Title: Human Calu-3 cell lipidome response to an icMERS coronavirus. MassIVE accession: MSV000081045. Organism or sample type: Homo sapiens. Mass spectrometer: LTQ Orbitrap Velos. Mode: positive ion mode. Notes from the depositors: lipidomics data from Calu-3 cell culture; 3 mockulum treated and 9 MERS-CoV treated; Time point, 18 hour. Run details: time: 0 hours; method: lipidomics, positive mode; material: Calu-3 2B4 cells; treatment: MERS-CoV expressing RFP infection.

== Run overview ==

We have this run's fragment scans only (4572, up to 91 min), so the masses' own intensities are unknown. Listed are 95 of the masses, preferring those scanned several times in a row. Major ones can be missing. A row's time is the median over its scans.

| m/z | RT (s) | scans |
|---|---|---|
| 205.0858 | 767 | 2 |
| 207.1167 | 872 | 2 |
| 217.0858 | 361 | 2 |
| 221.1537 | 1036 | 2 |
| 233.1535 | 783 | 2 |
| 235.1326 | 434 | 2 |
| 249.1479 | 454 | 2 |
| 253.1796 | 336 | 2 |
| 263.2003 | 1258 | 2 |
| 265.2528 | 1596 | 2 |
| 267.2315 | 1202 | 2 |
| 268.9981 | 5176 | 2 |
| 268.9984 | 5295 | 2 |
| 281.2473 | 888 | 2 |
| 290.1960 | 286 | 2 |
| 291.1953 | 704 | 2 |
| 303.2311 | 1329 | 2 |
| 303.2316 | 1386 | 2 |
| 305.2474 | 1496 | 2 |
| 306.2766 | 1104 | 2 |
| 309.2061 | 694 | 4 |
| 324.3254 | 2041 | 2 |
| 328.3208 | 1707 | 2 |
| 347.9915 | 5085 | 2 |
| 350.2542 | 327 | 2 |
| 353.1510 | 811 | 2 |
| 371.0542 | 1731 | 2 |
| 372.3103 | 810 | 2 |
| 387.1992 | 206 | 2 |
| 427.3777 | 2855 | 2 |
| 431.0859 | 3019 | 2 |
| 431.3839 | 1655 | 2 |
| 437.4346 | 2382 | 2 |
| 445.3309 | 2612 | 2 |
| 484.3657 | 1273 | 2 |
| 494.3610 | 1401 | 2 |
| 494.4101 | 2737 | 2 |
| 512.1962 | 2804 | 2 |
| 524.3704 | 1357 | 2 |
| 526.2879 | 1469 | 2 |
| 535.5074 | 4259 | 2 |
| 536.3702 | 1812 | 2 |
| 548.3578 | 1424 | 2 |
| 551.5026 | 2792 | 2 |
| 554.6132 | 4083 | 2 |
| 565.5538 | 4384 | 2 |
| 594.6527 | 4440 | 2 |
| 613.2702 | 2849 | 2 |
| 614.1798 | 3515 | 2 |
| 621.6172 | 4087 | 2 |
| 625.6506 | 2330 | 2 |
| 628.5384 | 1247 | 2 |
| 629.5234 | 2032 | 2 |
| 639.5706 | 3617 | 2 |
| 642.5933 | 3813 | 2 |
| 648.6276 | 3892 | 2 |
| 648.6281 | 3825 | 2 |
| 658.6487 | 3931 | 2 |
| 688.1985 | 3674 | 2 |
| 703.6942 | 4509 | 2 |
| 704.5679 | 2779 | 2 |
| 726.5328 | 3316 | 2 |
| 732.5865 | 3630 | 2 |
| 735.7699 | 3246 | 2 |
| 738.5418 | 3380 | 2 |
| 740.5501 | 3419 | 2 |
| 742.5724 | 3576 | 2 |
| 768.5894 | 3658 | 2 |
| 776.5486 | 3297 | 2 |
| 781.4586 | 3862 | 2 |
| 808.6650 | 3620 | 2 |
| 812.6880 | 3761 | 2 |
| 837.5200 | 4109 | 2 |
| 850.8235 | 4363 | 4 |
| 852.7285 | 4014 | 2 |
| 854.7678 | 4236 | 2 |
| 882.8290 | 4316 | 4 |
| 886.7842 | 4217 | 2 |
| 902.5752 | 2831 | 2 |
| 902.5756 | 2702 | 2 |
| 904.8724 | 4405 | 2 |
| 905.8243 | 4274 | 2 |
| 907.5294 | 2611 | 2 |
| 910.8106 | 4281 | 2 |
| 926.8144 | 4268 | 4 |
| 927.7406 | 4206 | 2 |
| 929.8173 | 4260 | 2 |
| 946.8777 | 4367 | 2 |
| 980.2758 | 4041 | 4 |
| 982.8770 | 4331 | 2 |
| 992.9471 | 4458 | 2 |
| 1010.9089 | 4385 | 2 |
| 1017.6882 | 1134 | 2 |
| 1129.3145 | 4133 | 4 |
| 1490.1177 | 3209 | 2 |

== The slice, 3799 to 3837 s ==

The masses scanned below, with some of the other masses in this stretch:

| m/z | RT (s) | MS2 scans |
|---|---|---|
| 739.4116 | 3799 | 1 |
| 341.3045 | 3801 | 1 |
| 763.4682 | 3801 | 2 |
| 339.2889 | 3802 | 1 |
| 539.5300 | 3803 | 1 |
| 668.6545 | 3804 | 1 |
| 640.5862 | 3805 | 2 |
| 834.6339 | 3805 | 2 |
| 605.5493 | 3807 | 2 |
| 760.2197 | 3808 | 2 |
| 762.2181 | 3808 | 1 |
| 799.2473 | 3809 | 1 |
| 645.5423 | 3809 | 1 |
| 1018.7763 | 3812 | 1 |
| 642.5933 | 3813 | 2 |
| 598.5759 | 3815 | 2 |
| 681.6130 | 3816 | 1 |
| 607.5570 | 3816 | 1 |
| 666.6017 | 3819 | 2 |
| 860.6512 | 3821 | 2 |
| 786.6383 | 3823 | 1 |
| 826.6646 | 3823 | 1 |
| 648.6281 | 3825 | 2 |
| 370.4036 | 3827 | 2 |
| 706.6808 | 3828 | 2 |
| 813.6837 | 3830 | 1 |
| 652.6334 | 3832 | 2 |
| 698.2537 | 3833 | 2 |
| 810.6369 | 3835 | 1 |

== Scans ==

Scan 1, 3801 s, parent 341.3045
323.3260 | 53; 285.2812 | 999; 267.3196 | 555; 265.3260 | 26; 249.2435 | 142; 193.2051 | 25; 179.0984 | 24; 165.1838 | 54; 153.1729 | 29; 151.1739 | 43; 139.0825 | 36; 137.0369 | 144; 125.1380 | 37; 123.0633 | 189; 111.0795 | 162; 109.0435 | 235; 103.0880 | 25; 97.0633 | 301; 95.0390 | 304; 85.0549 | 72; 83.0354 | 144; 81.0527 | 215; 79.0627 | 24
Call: Composition C21H41O3+; not identified further. A better scan would help confirm this.

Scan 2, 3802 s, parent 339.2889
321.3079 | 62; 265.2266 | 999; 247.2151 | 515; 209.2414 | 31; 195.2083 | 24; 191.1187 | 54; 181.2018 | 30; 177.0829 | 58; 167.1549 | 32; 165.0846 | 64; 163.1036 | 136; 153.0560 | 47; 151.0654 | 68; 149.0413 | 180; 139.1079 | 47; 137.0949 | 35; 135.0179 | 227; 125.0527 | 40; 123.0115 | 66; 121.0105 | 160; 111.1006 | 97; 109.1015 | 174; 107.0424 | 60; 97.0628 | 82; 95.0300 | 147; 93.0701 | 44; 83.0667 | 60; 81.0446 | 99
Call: Composition C21H39O3+; not identified further. A better scan would help confirm this.

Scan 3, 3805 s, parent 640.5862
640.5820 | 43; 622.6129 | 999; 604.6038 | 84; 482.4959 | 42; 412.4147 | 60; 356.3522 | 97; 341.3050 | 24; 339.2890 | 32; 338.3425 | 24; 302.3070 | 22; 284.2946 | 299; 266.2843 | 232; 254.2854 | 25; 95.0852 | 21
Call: Composition C39H78NO5+; not identified further. Some main peaks are unassigned, so the spectrum may be mixed.

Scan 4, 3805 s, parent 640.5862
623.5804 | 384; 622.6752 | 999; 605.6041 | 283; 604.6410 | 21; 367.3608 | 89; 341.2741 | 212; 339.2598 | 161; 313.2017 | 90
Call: Tentative composition C39H78NO5+. A better scan would help confirm this. Some main peaks are unassigned, so the spectrum may be mixed.

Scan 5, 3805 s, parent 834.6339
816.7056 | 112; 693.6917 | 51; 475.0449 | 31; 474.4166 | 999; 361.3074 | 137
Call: Composition C49H89NO7P+; not identified further. A better scan would help confirm this.

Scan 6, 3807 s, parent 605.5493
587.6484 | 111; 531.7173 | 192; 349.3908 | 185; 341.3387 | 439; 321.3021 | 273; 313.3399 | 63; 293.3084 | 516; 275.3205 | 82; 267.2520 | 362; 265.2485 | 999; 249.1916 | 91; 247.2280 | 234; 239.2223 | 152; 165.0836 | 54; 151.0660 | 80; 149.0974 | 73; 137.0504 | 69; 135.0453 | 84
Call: Tentative composition C39H73O4+. A better scan would help confirm this.

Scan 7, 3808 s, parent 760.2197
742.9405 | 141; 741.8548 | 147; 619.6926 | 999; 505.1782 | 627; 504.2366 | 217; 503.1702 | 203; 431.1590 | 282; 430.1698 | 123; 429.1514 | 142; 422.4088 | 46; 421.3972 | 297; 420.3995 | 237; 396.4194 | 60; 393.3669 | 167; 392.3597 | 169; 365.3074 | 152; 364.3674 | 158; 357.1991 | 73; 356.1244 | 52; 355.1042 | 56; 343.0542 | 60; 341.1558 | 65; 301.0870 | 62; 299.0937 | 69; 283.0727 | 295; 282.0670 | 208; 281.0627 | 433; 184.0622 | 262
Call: Reads as siloxane background ion. A better scan would help confirm this.

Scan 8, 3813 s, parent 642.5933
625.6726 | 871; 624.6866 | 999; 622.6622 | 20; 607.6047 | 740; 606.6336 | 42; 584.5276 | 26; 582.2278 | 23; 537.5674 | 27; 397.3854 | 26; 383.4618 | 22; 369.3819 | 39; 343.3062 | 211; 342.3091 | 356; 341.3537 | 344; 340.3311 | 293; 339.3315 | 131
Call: Tentative composition C39H78NO5+. The selected precursor is its M+2 isotope peak.

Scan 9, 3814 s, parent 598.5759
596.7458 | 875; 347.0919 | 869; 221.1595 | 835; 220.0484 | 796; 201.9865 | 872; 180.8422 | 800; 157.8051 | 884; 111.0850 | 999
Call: Tentative composition C37H76NO4+. A better scan would help confirm this.

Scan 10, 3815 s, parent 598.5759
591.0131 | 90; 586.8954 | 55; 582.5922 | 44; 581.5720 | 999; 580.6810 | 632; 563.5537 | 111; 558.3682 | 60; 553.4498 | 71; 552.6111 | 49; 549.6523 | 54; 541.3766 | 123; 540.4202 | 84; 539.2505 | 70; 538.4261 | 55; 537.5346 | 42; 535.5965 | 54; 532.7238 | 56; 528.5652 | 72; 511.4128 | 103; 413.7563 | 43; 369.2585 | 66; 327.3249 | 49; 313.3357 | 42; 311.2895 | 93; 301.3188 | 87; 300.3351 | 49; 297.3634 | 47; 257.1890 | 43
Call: Tentative composition C37H76NO4+.
Peak assignments: 327.3249: C21H43O2+

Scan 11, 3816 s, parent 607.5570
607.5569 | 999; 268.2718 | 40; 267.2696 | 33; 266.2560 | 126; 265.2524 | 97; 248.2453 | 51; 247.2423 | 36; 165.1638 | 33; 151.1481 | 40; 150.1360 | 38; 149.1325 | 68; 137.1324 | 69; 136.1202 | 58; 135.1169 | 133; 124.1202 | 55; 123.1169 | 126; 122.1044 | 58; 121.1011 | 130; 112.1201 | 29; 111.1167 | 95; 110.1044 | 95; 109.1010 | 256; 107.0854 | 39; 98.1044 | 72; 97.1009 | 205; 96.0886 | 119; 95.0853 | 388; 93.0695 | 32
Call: Small ions: 165.1638 C12H21+, 151.1481 C11H19+, 149.1325 C11H17+, 137.1324 C10H17+, 135.1169 C10H15+, 123.1169 C9H15+, 121.1011 C9H13+, 111.1167 C8H15+, 109.1010 C8H13+, 107.0854 C8H11+, 97.1009 C7H13+, 95.0853 C7H11+, 93.0695 C7H9+.

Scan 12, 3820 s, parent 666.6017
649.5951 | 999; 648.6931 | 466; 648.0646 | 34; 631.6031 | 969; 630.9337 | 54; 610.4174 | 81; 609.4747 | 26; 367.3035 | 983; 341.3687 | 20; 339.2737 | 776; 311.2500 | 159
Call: Composition C41H80NO5+; not identified further. A better scan would help confirm this. Some main peaks are unassigned, so the spectrum may be mixed.

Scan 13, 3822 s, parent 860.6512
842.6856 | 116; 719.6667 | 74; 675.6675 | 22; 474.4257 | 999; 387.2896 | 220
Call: Composition C51H91NO7P+; not identified further. A better scan would help confirm this.

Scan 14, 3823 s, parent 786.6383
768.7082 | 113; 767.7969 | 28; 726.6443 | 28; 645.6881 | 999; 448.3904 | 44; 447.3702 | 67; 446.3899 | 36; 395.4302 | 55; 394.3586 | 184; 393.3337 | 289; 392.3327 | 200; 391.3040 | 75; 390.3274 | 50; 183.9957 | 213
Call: Tentative composition C45H89NO7P+. A better scan would help confirm this. Some main peaks are unassigned, so the spectrum may be mixed.

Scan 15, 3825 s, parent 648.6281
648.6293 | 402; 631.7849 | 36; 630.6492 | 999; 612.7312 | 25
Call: Reads as inorganic or metal-containing ion.

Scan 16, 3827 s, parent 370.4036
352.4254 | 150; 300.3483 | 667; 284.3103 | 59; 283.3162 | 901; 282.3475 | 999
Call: Composition C24H52NO+; not identified further. A better scan would help confirm this. Some main peaks are unassigned, so the spectrum may be mixed.

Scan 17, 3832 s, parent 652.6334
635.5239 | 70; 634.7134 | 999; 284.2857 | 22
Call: Reads as inorganic or metal-containing ion.

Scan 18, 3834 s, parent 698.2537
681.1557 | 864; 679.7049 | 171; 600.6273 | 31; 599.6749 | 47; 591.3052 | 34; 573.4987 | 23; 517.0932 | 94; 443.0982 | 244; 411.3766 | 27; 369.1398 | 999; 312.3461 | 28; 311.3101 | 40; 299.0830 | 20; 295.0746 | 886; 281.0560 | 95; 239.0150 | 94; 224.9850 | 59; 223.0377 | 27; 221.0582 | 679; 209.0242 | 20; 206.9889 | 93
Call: Reads as siloxane background ion. A better scan would help confirm this.

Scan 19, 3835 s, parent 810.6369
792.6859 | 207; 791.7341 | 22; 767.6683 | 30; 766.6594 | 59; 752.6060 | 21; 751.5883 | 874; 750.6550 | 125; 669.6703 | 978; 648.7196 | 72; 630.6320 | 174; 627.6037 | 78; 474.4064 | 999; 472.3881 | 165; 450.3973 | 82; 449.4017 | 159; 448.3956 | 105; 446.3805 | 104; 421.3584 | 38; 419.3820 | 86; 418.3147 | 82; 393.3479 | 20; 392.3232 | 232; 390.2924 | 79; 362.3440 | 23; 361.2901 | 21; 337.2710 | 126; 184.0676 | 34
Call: Tentative composition C47H89NO7P+. Likely class: Glycerophospholipids.
Peak assignments: 474.4064: C27H57NO3P+ | 751.5883: C44H82NO6P+•

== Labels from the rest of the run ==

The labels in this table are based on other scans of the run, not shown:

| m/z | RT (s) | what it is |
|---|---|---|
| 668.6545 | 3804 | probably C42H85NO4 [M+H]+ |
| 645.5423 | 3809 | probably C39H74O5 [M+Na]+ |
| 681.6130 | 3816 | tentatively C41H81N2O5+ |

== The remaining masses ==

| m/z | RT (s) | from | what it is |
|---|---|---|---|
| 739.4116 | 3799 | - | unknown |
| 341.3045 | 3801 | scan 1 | probably C21H41O3+ |
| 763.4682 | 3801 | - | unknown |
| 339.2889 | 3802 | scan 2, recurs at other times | probably C21H39O3+ (perhaps background, or a peak's tail) |
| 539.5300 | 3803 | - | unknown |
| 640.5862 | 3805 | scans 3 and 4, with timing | probably [M+NH4]+ of the molecule that gives 645.5423 (C39H74O5) |
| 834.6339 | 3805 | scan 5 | probably C49H89NO7P+ |
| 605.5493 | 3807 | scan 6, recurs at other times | tentatively C39H73O4+ (perhaps background, or a peak's tail) |
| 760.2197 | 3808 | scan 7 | probably a siloxane background ion |
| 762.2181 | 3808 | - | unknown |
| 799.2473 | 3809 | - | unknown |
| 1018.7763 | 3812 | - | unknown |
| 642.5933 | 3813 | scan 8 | perhaps an isotope peak of C39H78NO5+ |
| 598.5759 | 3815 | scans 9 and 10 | tentatively C37H76NO4+ |
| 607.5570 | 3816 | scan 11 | unknown |
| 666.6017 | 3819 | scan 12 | probably C41H80NO5+ (the spectrum may be mixed) |
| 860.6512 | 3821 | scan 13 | probably C51H91NO7P+ |
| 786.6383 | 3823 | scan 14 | tentatively C45H89NO7P+ (the spectrum may be mixed) |
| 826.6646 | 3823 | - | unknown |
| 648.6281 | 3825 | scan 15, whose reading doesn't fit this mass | unknown |
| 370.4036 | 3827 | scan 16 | probably C24H52NO+ (the spectrum may be mixed) |
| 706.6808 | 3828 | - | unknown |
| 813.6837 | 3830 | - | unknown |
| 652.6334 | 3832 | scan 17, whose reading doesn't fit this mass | unknown |
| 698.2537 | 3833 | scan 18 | probably a siloxane background ion |
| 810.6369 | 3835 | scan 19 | tentatively C47H89NO7P+ |

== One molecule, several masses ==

- At 3809 s, 2 masses probably come from one molecule, C39H74O5: 645.5423 [M+Na]+ and 640.5862 [M+NH4]+.